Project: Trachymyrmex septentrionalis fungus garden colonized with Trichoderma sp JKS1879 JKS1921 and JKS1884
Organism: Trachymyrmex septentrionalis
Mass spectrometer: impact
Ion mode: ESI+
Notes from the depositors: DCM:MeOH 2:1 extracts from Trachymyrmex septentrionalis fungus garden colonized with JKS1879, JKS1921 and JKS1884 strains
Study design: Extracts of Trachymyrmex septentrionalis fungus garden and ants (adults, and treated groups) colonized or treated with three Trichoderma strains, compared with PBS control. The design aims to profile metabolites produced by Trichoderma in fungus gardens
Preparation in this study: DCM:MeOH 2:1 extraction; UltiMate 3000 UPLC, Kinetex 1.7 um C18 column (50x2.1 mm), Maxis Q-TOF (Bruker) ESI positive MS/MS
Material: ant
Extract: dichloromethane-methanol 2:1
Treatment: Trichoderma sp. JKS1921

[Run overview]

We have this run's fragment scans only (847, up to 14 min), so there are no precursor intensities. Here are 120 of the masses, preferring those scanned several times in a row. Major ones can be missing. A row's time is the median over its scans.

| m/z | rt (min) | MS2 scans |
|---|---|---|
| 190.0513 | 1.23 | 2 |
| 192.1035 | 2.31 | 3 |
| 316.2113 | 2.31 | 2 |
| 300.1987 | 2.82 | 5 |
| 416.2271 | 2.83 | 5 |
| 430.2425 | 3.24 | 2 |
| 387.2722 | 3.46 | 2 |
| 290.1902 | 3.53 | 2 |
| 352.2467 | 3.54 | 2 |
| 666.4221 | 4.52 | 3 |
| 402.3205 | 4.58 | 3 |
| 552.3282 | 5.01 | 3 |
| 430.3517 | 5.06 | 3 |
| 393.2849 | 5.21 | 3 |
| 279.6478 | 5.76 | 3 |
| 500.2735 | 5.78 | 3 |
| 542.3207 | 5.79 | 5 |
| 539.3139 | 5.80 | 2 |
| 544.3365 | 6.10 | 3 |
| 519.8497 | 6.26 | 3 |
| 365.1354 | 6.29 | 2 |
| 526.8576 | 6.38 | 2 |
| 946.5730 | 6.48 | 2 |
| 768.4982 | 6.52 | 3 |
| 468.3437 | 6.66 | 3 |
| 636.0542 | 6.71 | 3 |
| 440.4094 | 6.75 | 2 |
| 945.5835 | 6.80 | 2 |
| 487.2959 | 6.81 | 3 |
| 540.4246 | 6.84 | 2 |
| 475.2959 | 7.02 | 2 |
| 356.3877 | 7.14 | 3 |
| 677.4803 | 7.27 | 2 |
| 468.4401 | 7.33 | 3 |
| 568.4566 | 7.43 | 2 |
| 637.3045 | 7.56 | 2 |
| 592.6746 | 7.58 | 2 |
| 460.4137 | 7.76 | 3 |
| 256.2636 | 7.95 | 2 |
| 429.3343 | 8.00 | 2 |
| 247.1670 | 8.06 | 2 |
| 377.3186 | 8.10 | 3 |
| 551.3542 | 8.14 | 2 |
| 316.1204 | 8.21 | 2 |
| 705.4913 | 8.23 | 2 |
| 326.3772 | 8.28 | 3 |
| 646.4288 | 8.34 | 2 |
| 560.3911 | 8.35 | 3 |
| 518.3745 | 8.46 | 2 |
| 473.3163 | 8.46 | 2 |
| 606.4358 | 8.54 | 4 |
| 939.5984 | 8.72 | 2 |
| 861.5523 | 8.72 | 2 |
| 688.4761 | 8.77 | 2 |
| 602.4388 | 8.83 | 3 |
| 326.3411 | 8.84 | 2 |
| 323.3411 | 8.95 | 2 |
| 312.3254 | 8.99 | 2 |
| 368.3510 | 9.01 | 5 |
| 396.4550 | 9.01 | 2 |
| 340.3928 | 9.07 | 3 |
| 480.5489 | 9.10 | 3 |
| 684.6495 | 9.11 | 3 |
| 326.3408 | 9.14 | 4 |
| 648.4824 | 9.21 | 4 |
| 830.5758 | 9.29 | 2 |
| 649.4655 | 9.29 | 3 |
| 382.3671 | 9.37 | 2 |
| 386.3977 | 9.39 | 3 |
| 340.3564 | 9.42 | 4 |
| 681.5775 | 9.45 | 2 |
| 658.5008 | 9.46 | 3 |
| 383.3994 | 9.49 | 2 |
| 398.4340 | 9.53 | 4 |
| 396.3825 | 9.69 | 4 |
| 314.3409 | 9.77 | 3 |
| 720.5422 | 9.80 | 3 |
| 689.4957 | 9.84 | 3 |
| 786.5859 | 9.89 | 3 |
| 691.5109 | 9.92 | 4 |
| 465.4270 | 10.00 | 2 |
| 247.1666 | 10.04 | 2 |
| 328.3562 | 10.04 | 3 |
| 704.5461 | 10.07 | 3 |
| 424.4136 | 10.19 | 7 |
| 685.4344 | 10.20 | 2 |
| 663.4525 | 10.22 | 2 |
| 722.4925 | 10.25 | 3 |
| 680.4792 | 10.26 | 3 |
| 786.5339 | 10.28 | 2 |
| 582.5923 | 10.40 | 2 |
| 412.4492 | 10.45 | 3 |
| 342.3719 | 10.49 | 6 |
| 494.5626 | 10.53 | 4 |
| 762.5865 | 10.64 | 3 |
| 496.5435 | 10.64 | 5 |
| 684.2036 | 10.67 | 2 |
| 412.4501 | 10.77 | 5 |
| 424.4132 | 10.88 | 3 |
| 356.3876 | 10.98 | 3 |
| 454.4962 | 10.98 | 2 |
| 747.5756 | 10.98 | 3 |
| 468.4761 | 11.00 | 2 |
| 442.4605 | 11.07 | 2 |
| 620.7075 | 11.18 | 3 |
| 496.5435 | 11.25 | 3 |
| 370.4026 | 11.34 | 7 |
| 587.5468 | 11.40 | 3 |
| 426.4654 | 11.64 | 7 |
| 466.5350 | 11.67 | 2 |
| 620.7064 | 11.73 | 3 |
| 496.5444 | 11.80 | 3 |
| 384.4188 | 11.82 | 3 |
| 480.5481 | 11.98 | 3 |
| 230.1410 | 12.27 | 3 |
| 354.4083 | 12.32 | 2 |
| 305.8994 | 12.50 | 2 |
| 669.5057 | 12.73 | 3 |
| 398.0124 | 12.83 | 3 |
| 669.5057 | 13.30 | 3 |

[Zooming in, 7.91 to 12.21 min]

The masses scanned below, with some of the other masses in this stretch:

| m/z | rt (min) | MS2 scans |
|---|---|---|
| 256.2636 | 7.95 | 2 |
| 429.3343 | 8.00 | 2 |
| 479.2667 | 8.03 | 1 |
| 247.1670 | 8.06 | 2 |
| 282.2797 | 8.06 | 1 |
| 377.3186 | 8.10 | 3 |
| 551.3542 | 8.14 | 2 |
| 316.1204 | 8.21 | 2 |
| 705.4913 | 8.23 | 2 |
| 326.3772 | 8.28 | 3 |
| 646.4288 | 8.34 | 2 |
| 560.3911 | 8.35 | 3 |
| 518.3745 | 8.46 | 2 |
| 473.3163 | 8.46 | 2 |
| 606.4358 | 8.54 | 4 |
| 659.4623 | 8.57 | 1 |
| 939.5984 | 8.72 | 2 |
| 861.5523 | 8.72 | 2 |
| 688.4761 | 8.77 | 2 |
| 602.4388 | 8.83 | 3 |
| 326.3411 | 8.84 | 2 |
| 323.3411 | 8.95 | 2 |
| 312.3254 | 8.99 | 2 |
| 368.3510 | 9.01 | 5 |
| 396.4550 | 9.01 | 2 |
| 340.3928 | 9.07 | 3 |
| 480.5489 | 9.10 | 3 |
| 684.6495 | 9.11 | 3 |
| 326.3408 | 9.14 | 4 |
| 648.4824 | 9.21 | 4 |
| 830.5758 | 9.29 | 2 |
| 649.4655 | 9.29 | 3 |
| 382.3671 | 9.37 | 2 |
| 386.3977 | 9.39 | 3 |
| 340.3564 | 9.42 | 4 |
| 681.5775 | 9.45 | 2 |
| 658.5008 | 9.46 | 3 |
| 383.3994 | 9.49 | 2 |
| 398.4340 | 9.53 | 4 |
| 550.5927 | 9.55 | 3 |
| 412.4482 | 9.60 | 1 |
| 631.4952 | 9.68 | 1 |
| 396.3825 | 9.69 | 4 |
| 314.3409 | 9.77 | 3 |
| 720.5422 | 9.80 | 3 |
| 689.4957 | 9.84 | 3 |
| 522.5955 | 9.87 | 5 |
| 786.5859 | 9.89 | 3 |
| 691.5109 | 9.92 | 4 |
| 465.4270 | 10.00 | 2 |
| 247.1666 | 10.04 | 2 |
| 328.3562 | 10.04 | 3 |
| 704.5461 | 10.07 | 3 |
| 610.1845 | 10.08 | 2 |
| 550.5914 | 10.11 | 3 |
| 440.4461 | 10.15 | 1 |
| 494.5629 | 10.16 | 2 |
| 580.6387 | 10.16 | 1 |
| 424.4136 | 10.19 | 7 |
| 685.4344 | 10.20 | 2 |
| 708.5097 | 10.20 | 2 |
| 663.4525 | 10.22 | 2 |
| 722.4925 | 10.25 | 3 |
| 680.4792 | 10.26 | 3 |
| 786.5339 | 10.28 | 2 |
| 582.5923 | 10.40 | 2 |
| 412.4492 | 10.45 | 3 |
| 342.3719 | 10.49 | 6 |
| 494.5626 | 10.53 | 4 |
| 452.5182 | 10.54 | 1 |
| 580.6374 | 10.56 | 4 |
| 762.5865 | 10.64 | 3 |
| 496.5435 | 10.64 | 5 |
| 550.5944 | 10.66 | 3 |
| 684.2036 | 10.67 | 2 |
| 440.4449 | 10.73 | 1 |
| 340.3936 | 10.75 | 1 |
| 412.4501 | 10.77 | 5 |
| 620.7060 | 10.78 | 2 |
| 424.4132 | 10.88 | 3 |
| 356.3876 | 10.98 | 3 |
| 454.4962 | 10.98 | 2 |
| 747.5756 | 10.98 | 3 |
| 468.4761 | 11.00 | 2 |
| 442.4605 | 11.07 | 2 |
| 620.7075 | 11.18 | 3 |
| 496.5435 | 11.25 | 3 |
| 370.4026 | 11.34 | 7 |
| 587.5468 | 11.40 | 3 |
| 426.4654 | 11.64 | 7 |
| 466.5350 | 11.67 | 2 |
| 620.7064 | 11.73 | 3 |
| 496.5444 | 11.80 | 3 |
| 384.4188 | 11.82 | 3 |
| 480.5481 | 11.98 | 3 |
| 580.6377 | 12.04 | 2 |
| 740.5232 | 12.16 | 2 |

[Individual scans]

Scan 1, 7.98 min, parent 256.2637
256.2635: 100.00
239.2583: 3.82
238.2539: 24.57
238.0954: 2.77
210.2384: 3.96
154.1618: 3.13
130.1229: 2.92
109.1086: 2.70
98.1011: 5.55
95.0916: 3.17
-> Tentative composition C16H34NO+.

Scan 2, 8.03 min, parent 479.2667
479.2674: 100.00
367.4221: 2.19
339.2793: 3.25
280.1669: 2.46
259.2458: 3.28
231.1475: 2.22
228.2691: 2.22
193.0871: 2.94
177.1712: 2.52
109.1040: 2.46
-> Tentative composition C28H41NaO3P+. Another ion of the same compound would help confirm this.

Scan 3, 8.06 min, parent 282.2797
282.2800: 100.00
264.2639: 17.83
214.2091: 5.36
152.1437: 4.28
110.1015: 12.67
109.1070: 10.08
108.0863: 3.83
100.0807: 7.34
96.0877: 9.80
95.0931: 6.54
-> Tentative composition C18H36NO+.

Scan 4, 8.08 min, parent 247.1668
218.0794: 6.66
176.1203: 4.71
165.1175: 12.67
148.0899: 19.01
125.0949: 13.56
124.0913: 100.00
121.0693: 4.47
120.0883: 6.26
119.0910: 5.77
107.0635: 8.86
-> Tentative composition C12H19N6+. A better scan would help confirm this. Much of the strong signal is not assigned to this ion.

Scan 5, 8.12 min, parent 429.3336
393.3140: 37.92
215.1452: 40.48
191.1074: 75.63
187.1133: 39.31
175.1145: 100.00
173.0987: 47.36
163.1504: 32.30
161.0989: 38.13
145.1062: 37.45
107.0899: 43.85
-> Precursor loses 2 H2O to 393.3140.

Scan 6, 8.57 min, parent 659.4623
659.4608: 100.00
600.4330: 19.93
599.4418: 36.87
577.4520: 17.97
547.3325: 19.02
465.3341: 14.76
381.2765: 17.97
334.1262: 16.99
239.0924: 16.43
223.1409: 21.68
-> Tentative composition C36H64N2NaO7+. This spectrum alone may not be enough to confirm it. (p = 0.64).
Peak assignments: 659.4608 = C36H64N2NaO7+ precursor; 600.4330 = C36H58NO6+; 599.4418 = C34H60N2NaO5+ loss of C2H4O2; 577.4520 = C35H61O6+ loss of CH3N2NaO; 239.0924 = C12H15O5+

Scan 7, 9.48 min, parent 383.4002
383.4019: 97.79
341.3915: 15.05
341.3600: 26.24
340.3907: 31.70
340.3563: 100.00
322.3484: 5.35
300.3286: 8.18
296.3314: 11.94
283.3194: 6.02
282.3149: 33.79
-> Tentative composition C24H51N2O+. A better scan would help confirm this.

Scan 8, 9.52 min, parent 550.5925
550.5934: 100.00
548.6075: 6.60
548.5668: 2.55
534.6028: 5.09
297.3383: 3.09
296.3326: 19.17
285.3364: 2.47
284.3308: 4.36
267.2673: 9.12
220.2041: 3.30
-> Tentative composition C37H76NO+.

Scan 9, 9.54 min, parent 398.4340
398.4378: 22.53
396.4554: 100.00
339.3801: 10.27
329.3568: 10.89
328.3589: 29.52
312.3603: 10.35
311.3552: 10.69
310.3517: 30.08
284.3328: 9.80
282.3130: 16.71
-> Tentative composition C26H56NO+. Much of the strong signal is not assigned to this ion.

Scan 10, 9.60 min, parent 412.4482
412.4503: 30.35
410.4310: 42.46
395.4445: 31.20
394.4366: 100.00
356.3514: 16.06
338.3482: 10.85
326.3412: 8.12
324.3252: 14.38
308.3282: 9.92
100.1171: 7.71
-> Tentative composition C27H58NO+. A better scan would help confirm this.

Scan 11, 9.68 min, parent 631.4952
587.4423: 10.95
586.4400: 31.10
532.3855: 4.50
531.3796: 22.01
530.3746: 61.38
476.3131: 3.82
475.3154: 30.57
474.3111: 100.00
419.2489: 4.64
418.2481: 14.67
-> Tentative composition C37H68NaO6+. A better scan would help confirm this. Much of the strong signal is not assigned to this ion.

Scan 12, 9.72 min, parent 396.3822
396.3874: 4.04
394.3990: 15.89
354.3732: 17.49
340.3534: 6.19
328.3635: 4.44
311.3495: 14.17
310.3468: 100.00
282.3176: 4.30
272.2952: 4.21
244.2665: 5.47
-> Tentative composition C25H50NO2+. (p = 0.64).
Peak assignments: 396.3874 = C25H50NO2+ precursor; 354.3732 = C23H48NO+ loss of C2H2O; 310.3468 = C21H44N+ loss of C4H6O2; 282.3176 = C19H40N+; 272.2952 = C17H38NO+; 244.2665 = C15H34NO+

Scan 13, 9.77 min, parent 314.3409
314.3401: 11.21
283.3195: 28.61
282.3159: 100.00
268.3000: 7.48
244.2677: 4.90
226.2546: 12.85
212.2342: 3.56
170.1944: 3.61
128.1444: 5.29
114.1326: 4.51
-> Formula candidates: C20H44NO+ 0.63. Top candidate: [M+H]+ of C20H43NO. Under C20H44NO+: assigned ions: 282.3159 C19H40N+, 268.3000 C18H38N+, 226.2546 C15H32N+, 128.1444 C8H18N+. Precursor loses CH4O to 282.3159.

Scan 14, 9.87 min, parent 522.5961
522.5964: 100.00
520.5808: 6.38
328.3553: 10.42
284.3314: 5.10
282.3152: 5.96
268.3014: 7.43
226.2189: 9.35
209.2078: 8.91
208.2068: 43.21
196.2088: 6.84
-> Tentative composition C36H76N+. A better scan would help confirm this.

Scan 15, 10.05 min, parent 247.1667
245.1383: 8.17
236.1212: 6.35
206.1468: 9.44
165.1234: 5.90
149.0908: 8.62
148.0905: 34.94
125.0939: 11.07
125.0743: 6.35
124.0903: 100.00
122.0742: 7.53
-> Ion formula C12H19N6+; adduct and structure open. A better scan would help confirm this. Much of the strong signal is not assigned to this ion.

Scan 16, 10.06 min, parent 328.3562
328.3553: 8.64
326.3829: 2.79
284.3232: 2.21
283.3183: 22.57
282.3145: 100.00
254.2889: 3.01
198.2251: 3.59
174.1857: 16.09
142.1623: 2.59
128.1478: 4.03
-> Tentative composition C21H46NO+. This spectrum alone may not be enough to confirm it.

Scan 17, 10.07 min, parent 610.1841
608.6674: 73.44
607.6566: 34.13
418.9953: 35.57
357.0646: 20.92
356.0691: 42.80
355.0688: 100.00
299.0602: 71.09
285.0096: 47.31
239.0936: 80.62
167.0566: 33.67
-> Likely siloxane background ion. A better scan would help confirm this. (p = 0.93)

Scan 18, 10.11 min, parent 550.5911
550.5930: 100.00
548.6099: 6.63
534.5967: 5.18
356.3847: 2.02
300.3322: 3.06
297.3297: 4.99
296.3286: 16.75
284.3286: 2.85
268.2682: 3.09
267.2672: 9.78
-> Tentative composition C37H76NO+. A better scan would help confirm this.

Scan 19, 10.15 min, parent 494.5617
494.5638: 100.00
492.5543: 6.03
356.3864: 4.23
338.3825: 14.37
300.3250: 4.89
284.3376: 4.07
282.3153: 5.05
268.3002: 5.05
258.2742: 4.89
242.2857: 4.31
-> Formula candidates: C34H72N+ 0.17.

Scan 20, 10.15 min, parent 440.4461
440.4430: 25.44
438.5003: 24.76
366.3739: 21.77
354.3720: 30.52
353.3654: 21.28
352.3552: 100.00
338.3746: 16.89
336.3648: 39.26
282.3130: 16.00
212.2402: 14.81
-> Tentative composition C28H58NO2+.

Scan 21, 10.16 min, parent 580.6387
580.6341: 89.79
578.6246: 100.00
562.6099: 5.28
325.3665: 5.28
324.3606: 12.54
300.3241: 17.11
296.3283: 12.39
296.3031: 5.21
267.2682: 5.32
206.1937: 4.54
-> Formula candidates: C39H82NO+ 0.27.

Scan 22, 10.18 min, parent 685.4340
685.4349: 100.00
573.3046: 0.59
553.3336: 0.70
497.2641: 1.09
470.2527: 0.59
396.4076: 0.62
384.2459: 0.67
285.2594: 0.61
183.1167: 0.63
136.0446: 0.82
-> Likely Tris(2,4-di-tert-butylphenyl)phosphate, CC(C)(C)c1ccc(OP(=O)(Oc2ccc(C(C)(C)C)cc2C(C)(C)C)Oc2ccc(C(C)(C)C)cc2C(C)(C)C)c(C(C)(C)C)c1 (C42H63O4P, [M+Na]+). (p = 0.75). Class: Organic phosphoric acids and derivatives. Another ion of the same compound would help confirm this.
Peak assignments: 685.4349 = C42H63NaO4P+ precursor; 285.2594 = C21H33+

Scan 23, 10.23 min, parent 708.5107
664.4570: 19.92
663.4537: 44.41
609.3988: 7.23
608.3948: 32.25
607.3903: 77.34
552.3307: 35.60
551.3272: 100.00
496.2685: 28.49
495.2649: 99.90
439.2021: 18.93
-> Formula candidates: C37H75NO9P+ 0.09.

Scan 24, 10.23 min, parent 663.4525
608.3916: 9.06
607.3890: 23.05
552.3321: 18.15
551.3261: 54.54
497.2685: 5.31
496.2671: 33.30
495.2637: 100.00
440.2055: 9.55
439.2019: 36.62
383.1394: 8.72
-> Elutes with scan 22, and the two masses fit one molecule, C42H63O4P, as [M+Na]+ there and [M+H]+ here. So this ion is probably C42H64O4P+.

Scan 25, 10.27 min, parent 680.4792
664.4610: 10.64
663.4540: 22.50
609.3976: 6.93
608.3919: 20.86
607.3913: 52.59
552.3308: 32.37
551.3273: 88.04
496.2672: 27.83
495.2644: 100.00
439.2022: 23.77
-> Elutes with scan 22, and together they fit one molecule, C42H63O4P, as [M+Na]+ there and [M+NH4]+ here. So this ion is probably C42H67NO4P+.
Peak assignments: 664.4610 = C42H65O4P+•; 663.4540 = C42H64O4P+ loss of NH3; 607.3913 = C38H56O4P+ loss of C4H11N; 551.3273 = C34H48O4P+; 439.2022 = C26H32O4P+

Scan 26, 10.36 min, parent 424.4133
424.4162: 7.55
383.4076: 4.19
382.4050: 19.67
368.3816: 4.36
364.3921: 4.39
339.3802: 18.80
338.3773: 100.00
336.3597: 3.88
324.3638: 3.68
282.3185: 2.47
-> Tentative composition C27H54NO2+. (p = 0.76).
Peak assignments: 424.4162 = C27H54NO2+ precursor; 382.4050 = C25H52NO+ loss of C2H2O; 338.3773 = C23H48N+ loss of C4H6O2

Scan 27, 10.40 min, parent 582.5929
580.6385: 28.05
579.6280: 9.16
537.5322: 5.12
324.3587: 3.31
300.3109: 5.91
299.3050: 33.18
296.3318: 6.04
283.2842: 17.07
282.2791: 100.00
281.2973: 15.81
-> [M+NH4]+ of C36H72N2O2; a weak lead is N-[2-(hexadecanoylamino)ethyl]octadecanamide, CCCCCCCCCCCCCCCCCC(=O)NCCNC(=O)CCCCCCCCCCCCCCC or something close to it. A better scan would help confirm this. (p = 0.67).
Peak assignments: 299.3050 = C18H39N2O+; 296.3318 = C20H42N+; 282.2791 = C18H36NO+; 281.2973 = C18H37N2+

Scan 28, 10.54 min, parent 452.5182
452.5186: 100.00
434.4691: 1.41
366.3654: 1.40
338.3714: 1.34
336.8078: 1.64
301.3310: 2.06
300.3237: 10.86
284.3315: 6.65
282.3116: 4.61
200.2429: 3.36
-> Tentative composition C31H66N+.

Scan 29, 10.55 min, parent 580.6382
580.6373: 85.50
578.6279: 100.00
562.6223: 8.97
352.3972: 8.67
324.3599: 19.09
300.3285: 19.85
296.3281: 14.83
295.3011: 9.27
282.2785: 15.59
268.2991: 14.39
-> Tentative composition C39H82NO+.

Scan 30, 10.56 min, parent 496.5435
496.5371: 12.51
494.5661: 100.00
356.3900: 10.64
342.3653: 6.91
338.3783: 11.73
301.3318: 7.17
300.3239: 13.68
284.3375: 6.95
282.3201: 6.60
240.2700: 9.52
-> Ion formula C33H70NO+; adduct and structure open. A better scan would help confirm this.

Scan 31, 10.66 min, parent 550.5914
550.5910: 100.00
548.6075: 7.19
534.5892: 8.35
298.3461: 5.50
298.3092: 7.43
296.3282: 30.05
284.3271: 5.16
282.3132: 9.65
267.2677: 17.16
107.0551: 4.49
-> Tentative composition C37H76NO+. A better scan would help confirm this.

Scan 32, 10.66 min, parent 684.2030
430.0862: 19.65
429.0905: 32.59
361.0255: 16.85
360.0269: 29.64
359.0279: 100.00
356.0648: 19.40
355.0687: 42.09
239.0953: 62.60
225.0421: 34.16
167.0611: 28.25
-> Likely siloxane background ion. (p = 0.95)

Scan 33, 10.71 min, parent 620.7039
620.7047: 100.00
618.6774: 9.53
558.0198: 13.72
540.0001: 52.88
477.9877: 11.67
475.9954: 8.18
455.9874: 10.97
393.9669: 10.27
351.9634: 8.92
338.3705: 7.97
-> Likely inorganic or metal-containing ion. (p = 0.80)

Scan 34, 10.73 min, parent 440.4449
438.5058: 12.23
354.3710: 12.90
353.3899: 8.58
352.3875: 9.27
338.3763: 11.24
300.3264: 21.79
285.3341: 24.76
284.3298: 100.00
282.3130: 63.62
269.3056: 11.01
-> Tentative composition C28H58NO2+. A better scan would help confirm this.

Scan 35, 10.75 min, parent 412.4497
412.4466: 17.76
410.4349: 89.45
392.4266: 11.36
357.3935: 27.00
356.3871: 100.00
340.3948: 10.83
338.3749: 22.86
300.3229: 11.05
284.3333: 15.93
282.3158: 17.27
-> Tentative composition C27H58NO+. A better scan would help confirm this.

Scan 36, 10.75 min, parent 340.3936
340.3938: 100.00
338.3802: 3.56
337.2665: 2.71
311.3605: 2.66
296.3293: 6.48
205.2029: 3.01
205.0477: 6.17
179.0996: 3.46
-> Tentative composition C23H50N+. A better scan would help confirm this.

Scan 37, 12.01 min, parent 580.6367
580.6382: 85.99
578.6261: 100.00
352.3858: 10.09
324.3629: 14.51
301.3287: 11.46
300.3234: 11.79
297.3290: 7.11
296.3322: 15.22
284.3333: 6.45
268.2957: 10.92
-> Tentative composition C39H82NO+.

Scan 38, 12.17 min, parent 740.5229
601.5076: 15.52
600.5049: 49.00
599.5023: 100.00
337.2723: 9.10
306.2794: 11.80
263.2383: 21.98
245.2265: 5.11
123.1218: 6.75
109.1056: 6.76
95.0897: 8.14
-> Lipid: PE 36:4 (C41H74NO8P, [M+H]+).
Peak assignments: 306.2794 = C20H36NO+; 263.2383 = C18H31O+; 245.2265 = C18H29+

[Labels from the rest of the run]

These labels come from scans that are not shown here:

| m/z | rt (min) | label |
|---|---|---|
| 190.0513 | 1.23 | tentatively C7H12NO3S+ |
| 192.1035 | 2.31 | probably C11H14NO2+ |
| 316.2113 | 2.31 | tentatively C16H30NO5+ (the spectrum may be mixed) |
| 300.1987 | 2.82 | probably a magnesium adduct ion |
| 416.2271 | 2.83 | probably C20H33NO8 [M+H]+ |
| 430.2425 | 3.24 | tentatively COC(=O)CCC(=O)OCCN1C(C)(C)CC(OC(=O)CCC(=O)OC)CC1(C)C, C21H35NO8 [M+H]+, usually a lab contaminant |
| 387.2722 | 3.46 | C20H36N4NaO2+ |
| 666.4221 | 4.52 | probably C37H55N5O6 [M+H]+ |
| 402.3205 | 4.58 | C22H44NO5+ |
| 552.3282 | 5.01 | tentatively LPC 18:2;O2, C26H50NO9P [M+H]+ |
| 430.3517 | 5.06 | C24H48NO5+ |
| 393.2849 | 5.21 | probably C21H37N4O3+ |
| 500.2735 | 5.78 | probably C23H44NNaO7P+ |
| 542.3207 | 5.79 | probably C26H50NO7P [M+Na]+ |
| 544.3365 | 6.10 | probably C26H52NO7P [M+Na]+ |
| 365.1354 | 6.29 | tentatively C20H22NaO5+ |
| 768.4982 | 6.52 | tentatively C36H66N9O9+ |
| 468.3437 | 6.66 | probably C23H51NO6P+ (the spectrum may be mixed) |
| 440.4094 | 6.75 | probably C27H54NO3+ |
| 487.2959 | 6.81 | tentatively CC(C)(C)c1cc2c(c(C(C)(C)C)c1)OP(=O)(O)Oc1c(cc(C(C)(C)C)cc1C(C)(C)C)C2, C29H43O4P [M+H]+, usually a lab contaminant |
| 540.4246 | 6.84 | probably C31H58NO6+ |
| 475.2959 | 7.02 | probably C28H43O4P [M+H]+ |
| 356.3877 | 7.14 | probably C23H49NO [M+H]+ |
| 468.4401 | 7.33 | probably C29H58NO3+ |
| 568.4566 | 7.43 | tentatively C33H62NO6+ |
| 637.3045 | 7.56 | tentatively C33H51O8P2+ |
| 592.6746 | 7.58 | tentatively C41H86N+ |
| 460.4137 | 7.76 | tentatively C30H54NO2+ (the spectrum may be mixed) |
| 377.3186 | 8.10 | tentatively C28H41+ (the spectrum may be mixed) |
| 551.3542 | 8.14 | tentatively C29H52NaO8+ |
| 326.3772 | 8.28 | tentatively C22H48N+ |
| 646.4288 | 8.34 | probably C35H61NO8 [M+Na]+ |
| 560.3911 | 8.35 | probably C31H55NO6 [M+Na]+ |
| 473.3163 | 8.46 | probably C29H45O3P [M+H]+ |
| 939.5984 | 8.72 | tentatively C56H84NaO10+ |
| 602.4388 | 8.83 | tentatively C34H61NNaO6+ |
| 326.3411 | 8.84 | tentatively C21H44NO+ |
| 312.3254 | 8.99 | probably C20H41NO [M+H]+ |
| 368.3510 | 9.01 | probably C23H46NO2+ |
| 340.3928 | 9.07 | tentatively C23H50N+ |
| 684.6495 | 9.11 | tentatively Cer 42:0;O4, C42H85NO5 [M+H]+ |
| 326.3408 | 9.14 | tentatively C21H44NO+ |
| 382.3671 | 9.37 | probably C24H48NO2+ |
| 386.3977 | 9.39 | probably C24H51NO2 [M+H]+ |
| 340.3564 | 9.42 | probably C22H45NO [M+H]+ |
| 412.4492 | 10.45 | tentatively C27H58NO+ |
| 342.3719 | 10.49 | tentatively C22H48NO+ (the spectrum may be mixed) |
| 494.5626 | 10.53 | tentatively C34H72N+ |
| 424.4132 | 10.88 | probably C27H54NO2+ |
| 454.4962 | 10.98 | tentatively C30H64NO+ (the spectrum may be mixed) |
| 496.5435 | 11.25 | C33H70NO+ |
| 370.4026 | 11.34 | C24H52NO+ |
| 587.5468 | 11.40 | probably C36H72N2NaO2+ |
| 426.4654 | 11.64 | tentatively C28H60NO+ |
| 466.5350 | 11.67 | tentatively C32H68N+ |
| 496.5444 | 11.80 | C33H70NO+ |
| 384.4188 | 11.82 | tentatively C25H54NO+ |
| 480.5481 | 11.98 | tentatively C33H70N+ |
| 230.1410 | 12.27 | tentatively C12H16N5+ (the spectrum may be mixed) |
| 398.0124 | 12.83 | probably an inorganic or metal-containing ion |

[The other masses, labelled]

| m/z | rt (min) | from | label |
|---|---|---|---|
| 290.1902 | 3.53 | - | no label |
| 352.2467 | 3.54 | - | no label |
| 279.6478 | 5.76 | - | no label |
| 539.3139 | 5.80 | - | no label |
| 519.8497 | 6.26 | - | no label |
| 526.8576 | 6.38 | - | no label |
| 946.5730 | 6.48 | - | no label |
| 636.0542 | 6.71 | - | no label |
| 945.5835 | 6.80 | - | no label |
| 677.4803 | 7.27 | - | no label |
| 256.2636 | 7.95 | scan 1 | tentatively C16H34NO+ |
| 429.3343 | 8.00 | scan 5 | no label |
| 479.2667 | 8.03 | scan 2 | tentatively C28H41NaO3P+ |
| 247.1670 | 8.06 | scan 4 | tentatively C12H19N6+ (the spectrum may be mixed) |
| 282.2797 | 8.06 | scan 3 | tentatively C18H36NO+ |
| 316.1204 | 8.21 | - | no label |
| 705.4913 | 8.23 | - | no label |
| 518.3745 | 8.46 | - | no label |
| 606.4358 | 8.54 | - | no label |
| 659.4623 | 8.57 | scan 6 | tentatively C36H64N2NaO7+ |
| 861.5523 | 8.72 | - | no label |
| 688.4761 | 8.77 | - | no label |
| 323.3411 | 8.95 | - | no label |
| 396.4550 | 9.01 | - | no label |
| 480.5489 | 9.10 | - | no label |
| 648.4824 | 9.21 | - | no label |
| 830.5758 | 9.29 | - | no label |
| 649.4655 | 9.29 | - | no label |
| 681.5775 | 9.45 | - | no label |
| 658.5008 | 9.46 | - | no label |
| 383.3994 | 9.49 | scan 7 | tentatively C24H51N2O+ |
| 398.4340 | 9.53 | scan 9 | tentatively C26H56NO+ (the spectrum may be mixed) |
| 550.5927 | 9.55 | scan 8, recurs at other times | tentatively C37H76NO+ (perhaps background, or a peak's tail) |
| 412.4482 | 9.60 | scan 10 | tentatively C27H58NO+ |
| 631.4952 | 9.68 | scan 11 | tentatively C37H68NaO6+ (the spectrum may be mixed) |
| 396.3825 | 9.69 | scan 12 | tentatively C25H50NO2+ |
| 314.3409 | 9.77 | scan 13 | no label |
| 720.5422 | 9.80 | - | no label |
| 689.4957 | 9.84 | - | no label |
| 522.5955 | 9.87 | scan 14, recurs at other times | tentatively C36H76N+ (perhaps background, or a peak's tail) |
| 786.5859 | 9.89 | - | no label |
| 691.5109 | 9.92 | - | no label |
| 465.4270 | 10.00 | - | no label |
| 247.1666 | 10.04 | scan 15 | probably C12H19N6+ (the spectrum may be mixed) |
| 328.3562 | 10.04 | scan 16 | tentatively C21H46NO+ |
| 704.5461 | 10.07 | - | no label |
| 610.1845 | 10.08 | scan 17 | probably a siloxane background ion |
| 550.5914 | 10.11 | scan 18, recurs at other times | tentatively C37H76NO+ (perhaps background, or a peak's tail) |
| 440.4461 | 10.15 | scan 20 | tentatively C28H58NO2+ |
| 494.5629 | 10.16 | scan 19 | no label |
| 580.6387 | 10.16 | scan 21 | no label |
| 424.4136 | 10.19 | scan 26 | tentatively C27H54NO2+ |
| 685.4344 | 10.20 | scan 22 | likely Tris(2,4-di-tert-butylphenyl)phosphate, C42H63O4P [M+Na]+, usually a lab contaminant |
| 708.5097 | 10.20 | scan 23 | no label |
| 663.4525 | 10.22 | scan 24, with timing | probably [M+H]+ of the molecule that gives 685.4344 (likely Tris(2,4-di-tert-butylphenyl)phosphate), usually a lab contaminant |
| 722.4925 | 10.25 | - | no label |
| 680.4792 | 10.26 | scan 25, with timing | probably [M+NH4]+ of the molecule that gives 685.4344 (likely Tris(2,4-di-tert-butylphenyl)phosphate), usually a lab contaminant |
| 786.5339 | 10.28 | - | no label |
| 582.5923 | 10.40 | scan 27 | tentatively N-[2-(hexadecanoylamino)ethyl]octadecanamide or an isomer, C36H72N2O2 [M+NH4]+, usually a lab contaminant |
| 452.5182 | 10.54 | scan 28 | tentatively C31H66N+ |
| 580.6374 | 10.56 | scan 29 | tentatively C39H82NO+ |
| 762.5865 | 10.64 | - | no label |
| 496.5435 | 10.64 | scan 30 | probably C33H70NO+ |
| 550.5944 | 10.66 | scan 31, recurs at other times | tentatively C37H76NO+ (perhaps background, or a peak's tail) |
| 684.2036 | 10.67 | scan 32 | probably a siloxane background ion |
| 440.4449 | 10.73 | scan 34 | tentatively C28H58NO2+ |
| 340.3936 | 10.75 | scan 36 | tentatively C23H50N+ |
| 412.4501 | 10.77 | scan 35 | tentatively C27H58NO+ |
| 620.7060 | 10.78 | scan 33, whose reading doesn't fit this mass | no label |
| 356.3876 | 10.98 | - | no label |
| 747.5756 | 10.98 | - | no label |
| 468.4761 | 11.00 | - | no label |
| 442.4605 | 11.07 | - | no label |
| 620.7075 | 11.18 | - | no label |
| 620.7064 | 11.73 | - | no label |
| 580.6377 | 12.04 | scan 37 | tentatively C39H82NO+ |
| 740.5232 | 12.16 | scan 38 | PE 36:4, C41H74NO8P [M+H]+ |
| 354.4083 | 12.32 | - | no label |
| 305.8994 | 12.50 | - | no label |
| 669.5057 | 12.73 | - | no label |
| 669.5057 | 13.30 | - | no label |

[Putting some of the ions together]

- At 10.20 min, 3 masses probably come from one molecule, likely Tris(2,4-di-tert-butylphenyl)phosphate (C42H63O4P), usually a lab contaminant: 685.4344 [M+Na]+, 663.4525 [M+H]+ and 680.4792 [M+NH4]+.